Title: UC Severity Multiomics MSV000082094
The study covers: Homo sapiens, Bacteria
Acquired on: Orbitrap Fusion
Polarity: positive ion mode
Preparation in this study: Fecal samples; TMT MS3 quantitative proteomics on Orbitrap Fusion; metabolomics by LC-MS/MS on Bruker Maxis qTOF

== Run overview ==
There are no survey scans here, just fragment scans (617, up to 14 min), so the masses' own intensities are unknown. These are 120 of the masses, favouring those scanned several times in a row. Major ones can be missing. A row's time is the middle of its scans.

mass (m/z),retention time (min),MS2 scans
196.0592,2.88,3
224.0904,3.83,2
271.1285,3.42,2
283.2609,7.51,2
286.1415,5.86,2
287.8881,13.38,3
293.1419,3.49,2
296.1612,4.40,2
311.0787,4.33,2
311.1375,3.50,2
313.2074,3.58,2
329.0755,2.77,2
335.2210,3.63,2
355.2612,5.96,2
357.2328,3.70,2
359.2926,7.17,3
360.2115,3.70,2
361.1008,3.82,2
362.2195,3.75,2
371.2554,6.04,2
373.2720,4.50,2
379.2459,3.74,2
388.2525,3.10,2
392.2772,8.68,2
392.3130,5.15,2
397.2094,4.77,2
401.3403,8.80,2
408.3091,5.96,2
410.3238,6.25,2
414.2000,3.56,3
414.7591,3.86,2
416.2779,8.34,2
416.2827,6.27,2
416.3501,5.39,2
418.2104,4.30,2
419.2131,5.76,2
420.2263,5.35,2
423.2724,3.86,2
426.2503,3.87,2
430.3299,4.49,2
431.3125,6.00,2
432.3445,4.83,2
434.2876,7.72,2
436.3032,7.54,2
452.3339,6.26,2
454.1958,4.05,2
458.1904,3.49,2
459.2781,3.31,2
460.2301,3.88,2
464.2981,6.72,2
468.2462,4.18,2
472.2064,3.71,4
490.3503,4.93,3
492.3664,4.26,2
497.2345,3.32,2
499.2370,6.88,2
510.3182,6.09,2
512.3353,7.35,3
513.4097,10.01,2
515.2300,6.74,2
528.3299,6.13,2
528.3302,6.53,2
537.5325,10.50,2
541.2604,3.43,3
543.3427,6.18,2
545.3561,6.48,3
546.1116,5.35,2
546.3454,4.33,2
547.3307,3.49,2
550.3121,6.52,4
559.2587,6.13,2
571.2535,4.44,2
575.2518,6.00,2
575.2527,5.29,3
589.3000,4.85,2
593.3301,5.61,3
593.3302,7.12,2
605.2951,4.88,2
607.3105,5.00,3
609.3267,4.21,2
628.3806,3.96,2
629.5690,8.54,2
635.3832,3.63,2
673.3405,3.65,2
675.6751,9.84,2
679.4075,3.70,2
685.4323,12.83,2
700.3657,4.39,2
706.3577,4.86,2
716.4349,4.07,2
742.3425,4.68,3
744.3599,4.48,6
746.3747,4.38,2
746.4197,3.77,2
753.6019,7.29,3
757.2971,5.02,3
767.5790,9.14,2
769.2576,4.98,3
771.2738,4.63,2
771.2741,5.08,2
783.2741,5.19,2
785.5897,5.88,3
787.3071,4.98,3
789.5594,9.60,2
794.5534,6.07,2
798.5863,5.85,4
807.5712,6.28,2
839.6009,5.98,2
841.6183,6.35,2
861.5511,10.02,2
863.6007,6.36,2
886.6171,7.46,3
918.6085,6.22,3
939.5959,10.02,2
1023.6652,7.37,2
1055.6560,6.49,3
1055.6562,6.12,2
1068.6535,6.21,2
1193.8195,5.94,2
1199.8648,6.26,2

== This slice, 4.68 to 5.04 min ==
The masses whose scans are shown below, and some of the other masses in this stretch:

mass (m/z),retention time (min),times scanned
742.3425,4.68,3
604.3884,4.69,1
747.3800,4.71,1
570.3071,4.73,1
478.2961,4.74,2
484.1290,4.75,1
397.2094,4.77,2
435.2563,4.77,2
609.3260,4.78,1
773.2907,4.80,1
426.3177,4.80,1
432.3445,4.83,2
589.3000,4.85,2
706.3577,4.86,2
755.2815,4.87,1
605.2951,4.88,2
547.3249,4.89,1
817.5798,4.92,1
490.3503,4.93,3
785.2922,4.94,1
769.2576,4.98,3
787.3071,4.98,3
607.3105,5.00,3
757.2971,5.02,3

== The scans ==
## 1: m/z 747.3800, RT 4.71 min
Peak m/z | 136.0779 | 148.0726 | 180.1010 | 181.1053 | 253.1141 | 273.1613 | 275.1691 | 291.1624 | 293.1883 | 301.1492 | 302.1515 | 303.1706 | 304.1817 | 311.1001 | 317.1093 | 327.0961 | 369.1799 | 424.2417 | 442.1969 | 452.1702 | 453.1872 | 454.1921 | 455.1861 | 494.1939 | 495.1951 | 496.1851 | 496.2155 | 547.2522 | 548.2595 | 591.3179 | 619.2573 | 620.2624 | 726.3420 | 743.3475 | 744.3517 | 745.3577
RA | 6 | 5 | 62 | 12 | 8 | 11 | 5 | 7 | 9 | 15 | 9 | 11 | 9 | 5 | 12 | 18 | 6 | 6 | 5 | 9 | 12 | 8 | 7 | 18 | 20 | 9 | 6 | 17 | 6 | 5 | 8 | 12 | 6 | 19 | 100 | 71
Tentative composition C36H59O16+. A better scan would help confirm this.

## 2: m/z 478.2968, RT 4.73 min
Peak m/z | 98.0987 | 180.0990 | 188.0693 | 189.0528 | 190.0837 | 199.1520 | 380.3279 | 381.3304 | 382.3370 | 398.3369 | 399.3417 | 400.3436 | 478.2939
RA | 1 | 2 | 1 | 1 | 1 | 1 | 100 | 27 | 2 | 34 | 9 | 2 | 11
Tentative composition C27H44NO4S+. Estimated probability 0.63. Class: Steroids and steroid derivatives.
Peaks: 380.3279: C27H42N+ loss of H2O4S | 398.3369: C27H44NO+ loss of SO3 | 478.2939: precursor

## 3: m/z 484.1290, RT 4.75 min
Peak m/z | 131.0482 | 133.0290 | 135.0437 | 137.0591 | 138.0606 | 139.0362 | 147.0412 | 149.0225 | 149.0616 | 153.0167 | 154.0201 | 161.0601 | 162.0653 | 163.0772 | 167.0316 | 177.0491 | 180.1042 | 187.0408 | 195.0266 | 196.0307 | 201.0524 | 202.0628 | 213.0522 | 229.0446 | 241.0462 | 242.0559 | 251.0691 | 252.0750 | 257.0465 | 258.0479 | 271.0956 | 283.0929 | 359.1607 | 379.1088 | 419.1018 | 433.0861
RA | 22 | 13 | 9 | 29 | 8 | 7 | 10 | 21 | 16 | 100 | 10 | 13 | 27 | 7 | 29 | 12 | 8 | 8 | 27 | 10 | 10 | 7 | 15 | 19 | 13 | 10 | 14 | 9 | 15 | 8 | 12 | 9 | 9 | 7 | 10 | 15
Not annotated.

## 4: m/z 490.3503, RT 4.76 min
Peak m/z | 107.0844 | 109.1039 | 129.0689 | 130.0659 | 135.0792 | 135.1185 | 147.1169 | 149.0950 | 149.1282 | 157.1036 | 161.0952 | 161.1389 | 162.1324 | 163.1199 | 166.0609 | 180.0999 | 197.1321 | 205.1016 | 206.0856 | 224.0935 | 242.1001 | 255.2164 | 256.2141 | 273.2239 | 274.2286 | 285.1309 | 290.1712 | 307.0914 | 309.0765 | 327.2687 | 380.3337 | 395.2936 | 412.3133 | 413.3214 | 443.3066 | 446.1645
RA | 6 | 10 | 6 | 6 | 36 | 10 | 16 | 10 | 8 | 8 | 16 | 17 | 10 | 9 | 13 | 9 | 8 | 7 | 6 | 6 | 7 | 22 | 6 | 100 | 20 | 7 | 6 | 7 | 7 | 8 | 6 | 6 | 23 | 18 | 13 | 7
Tentative composition C29H48NO5+.

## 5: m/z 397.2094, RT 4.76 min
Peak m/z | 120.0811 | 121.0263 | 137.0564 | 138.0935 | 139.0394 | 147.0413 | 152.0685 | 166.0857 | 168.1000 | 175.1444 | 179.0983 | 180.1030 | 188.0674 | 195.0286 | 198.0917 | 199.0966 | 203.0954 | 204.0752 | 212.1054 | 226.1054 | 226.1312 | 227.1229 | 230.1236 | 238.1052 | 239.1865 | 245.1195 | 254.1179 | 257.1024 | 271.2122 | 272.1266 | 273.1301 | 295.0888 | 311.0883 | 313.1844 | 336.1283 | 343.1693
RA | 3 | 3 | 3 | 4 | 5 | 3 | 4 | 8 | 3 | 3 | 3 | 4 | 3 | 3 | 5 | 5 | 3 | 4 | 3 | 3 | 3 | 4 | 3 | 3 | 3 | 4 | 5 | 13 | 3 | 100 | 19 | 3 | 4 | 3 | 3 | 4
Likely formula C23H28N2O4 ([M+H]+, ion C23H29N2O4+). Estimated probability 0.77.
Peaks: 139.0394: C7H7O3+ | 166.0857: C9H12NO2+ | 198.0917: C13H12NO+ | 199.0966: C10H15O4+ | 254.1179: C16H16NO2+ | 257.1024: C15H15NO3+• | 272.1266: C16H18NO3+

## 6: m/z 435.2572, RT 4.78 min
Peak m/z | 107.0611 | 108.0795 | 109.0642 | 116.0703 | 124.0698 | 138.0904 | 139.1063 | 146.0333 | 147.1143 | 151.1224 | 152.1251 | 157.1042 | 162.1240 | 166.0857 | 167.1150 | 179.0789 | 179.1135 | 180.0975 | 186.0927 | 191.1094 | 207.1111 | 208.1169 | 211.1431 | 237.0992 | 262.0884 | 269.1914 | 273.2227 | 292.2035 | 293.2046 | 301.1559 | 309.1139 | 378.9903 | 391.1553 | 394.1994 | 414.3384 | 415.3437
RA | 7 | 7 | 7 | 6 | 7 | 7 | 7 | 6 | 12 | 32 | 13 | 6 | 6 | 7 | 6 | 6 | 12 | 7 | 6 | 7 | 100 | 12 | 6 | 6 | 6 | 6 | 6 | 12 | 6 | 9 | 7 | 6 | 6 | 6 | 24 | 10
By mass alone: 151.1224 C9H15N2+, 116.0703 C5H10NO2+.

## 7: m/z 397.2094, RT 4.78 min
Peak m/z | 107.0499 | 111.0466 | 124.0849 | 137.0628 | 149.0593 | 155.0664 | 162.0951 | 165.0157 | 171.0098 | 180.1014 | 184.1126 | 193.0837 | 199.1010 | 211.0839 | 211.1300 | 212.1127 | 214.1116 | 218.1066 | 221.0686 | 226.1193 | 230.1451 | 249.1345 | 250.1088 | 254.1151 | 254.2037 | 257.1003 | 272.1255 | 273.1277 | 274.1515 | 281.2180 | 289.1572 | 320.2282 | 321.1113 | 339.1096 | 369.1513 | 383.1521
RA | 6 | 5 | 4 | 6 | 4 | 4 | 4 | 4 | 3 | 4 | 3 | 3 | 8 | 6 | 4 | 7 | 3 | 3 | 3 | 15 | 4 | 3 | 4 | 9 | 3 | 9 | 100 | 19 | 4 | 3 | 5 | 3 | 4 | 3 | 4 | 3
Likely formula C23H28N2O4 ([M+H]+, ion C23H29N2O4+). Estimated probability 0.78.
Peaks: 107.0499: C7H7O+ | 149.0593: C9H9O2+ | 180.1014: C10H14NO2+ | 226.1193: C12H18O4+• | 254.1151: C16H16NO2+ | 272.1255: C16H18NO3+ | 289.1572: C21H21O+

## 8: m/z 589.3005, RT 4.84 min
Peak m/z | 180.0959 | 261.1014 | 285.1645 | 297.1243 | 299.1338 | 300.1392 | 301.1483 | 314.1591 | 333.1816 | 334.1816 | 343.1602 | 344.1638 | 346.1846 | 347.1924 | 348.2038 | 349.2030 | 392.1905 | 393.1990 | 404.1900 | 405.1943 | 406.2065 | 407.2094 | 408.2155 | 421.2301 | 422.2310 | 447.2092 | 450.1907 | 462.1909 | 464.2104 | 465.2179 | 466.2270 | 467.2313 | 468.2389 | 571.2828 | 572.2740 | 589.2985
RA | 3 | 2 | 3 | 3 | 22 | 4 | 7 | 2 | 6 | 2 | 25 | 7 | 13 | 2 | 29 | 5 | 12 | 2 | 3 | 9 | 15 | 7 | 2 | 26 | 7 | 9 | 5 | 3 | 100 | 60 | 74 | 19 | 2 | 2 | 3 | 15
Likely formula C33H40N4O6 ([M+H]+, ion C33H41N4O6+). Estimated probability 0.86. Class: Tetrapyrroles and derivatives.
Chance of each structure for C33H40N4O6 [M+H]+: CC=C1C(=CC2=NC(=Cc3[nH]c(CC4NC(=O)C(CC)=C4C)c(C)c3CCC(=O)O)C(CCC(=O)O)=C2C)NC(=O)C1C (in silico) 0.13 | none of these 0.87
Peaks: 299.1338: C12H19N4O5+ | 301.1483: C12H21N4O5+ | 343.1602: C14H23N4O6+ | 348.2038: C22H26N3O+ | 349.2030: C21H25N4O+ | 392.1905: C20H28N2O6+• | 406.2065: C21H30N2O6+• | 421.2301: C22H33N2O6+ | 450.1907: C26H28NO6+ | 464.2104: C30H28N2O3+• | 465.2179: C30H29N2O3+ | 589.2985: precursor

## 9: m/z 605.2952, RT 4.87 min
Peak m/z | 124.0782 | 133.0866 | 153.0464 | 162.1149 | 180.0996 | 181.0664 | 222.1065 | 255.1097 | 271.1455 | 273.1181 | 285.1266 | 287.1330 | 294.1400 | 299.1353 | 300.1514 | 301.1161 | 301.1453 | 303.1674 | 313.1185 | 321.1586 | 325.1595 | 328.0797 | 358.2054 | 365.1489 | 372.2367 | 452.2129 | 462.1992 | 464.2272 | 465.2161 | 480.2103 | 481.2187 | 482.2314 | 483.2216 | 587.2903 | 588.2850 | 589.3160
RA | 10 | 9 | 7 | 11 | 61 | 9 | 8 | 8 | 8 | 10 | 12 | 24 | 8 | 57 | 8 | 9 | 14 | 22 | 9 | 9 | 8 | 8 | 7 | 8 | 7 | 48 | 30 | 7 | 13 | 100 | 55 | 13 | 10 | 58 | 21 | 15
Likely formula C33H40N4O7 ([M+H]+, ion C33H41N4O7+). Estimated probability 0.87. Class: Tetrapyrroles and derivatives. A better scan would help confirm this.
Peaks: 162.1149: C10H14N2+• | 222.1065: C7H16N3O5+ | 271.1455: C21H19+ | 273.1181: C10H17N4O5+ | 285.1266: C21H17O+ | 287.1330: C11H19N4O5+ | 301.1161: C16H17N2O4+ | 303.1674: C17H23N2O3+ | 321.1586: C20H21N2O2+ | 325.1595: C24H21O+ | 328.0797: C17H14NO6+ | 365.1489: C21H21N2O4+ | 372.2367: C19H34NO6+ | 452.2129: C25H30N3O5+ | 462.1992: C26H28N3O5+ | 465.2161: C30H29N2O3+ | 480.2103: C26H30N3O6+ | 481.2187: C28H33O7+ | 482.2314: C31H32NO4+

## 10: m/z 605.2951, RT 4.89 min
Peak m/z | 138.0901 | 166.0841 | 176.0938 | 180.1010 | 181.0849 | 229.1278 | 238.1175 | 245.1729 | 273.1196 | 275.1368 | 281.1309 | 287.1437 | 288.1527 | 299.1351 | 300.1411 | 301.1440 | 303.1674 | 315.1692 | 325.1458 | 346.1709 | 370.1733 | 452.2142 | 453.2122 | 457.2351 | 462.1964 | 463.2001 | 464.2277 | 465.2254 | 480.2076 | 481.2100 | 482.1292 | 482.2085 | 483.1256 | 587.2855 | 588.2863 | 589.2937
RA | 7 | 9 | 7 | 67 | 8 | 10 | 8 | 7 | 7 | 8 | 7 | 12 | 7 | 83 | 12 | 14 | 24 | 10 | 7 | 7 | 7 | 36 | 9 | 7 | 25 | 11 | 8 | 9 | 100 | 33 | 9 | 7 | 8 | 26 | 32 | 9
Likely formula C33H40N4O7 ([M+H]+, ion C33H41N4O7+). Estimated probability 0.88. Class: Tetrapyrroles and derivatives.
Peaks: 138.0901: C8H12NO+ | 180.1010: C10H14NO2+ | 181.0849: C10H13O3+ | 229.1278: C9H17N4O3+ | 238.1175: C11H16N3O3+ | 245.1729: C13H25O4+ | 275.1368: C15H19N2O3+ | 287.1437: C21H19O+ | 288.1527: C12H22N3O5+ | 303.1674: C17H23N2O3+ | 315.1692: C18H23N2O3+ | 370.1733: C20H24N3O4+ | 452.2142: C25H30N3O5+ | 465.2254: C28H33O6+ | 480.2076: C26H30N3O6+ | 587.2855: C33H39N4O6+ loss of H2O

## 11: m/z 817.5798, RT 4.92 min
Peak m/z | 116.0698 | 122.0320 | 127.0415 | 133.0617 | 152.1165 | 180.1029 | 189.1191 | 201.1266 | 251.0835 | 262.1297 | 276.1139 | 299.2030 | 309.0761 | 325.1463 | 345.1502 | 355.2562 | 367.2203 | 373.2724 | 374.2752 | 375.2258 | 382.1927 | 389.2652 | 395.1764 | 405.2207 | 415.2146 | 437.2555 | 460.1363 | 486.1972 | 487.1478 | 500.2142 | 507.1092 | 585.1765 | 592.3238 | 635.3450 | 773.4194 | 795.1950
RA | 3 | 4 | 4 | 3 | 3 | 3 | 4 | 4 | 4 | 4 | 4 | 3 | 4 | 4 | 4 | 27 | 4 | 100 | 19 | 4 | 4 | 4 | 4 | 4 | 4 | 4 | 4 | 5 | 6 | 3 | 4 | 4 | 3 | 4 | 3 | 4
Ion formula C48H81O10+; adduct and structure open. Estimated probability 0.95.
Peaks: 373.2724: C24H37O3+ | 389.2652: C24H37O4+ | 405.2207: C30H29O+

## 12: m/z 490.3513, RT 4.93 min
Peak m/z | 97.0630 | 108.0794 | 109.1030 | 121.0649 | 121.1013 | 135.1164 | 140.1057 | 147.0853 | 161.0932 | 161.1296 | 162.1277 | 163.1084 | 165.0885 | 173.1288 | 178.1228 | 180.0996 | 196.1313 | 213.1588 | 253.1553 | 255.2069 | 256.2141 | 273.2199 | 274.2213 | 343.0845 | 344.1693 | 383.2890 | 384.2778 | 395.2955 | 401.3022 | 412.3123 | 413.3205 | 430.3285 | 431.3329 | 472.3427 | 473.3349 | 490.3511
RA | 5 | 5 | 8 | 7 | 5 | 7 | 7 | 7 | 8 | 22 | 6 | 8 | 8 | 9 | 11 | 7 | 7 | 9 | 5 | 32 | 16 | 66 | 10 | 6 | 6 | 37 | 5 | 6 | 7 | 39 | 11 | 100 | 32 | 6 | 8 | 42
Ion formula C29H48NO5+; adduct and structure open. A better scan would help confirm this.

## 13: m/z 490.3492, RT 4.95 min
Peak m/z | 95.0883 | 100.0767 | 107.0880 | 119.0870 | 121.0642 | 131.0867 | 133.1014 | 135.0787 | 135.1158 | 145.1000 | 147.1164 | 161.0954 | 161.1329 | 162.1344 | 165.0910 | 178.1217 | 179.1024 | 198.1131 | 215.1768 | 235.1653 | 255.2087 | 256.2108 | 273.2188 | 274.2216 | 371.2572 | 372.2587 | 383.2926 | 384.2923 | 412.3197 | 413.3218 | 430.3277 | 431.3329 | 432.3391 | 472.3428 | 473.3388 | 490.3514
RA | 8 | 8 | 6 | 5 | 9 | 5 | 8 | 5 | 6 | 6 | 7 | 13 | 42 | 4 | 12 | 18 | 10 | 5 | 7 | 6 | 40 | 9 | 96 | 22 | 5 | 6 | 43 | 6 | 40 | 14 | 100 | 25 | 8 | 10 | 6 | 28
Likely formula C29H47NO5 ([M+H]+, ion C29H48NO5+). Estimated probability 0.93. Class: Steroids and steroid derivatives.
Chance of each structure for C29H47NO5 [M+H]+: CC(=O)OC1CC(CO)CNC12OC1CC3C4CCC5CC(O)CCC5(C)C4CCC3(C)C1C2C (in silico) 0.15 | CC(=O)OC1CCC2(C)C(CCC3C2CCC2(C)C3CC3OC4(NCC(CO)CC4O)C(C)C32)C1 (in silico) 0.03 | none of these 0.82
Peaks: 121.0642: C8H9O+ | 133.1014: C10H13+ | 135.0787: C9H11O+ | 135.1158: C10H15+ | 145.1000: C11H13+ | 147.1164: C11H15+ | 161.0954: C11H13O+ | 161.1329: C12H17+ | 165.0910: C10H13O2+ | 178.1217: C11H16NO+ | 198.1131: C10H16NO3+ | 215.1768: C16H23+ | 255.2087: C19H27+ | 273.2188: C19H29O+ | 371.2572: C24H35O3+ | 383.2926: C26H39O2+ | 412.3197: C27H42NO2+ loss of C2H6O3 | 430.3277: C27H44NO3+ loss of C2H4O2 | 472.3428: C29H46NO4+ loss of H2O | 490.3514: precursor

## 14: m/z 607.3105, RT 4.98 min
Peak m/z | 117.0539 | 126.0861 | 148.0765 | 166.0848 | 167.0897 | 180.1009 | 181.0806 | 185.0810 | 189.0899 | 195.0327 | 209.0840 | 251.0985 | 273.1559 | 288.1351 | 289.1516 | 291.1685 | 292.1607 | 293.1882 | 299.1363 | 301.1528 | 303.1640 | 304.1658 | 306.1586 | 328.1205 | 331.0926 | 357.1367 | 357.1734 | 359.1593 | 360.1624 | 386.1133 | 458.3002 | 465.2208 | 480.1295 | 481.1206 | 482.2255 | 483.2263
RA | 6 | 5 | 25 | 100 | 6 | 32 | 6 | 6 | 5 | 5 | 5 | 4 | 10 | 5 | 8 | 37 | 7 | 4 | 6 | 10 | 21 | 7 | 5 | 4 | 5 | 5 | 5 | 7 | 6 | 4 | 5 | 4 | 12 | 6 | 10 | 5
Tentative composition C33H43N4O7+. Estimated probability 0.86. Class: Tetrapyrroles and derivatives. A better scan would help confirm this.
Peaks: 117.0539: C5H9O3+ | 166.0848: C9H12NO2+ | 180.1009: C10H14NO2+ | 181.0806: C5H13N2O5+ | 189.0899: C12H13O2+ | 251.0985: C7H15N4O6+ | 289.1516: C16H21N2O3+ | 291.1685: C16H23N2O3+ | 293.1882: C21H25O+ | 299.1363: C17H19N2O3+ | 301.1528: C17H21N2O3+ | 303.1640: C12H23N4O5+ | 306.1586: C19H20N3O+ | 357.1367: C14H21N4O7+ | 357.1734: C15H25N4O6+ | 359.1593: C19H23N2O5+ | 482.2255: C26H32N3O6+ | 483.2263: C30H31N2O4+

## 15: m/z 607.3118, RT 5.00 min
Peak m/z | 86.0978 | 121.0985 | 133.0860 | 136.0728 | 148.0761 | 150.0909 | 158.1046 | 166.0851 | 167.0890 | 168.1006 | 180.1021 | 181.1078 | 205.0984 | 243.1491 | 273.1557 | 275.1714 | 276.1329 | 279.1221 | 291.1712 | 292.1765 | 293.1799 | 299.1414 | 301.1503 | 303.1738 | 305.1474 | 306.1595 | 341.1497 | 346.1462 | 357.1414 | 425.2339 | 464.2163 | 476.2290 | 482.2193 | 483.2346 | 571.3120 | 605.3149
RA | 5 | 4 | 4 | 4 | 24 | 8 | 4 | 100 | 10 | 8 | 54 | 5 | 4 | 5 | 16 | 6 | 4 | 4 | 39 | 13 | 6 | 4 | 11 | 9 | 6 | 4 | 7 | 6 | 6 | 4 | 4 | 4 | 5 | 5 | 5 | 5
Tentative composition C33H43N4O7+. Estimated probability 0.54.
Peaks: 148.0761: C9H10NO+ | 150.0909: C9H12NO+ | 166.0851: C9H12NO2+ | 168.1006: C9H14NO2+ | 180.1021: C10H14NO2+ | 243.1491: C15H19N2O+ | 276.1329: C14H18N3O3+ | 299.1414: C22H19O+ | 301.1503: C12H21N4O5+ | 303.1738: C22H23O+ | 305.1474: C16H21N2O4+ | 306.1595: C19H20N3O+ | 425.2339: C27H29N4O+ | 483.2346: C28H35O7+

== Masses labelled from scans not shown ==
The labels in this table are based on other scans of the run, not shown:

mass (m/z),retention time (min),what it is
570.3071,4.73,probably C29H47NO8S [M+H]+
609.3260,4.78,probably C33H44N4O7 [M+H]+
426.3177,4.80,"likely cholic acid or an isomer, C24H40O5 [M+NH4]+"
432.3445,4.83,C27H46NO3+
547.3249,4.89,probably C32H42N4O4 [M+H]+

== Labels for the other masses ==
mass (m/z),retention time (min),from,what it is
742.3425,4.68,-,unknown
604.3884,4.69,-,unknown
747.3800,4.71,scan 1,tentatively C36H59O16+
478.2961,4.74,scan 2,tentatively C27H44NO4S+
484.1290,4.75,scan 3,unknown
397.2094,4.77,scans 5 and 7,probably C23H28N2O4 [M+H]+
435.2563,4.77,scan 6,unknown
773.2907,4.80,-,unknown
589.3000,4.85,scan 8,probably C33H40N4O6 [M+H]+
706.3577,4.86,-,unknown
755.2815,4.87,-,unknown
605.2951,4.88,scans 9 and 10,probably C33H40N4O7 [M+H]+
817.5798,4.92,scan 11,C48H81O10+
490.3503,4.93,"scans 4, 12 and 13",probably C29H47NO5 [M+H]+
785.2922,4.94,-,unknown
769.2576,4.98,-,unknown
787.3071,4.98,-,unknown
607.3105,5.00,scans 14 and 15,tentatively C33H43N4O7+
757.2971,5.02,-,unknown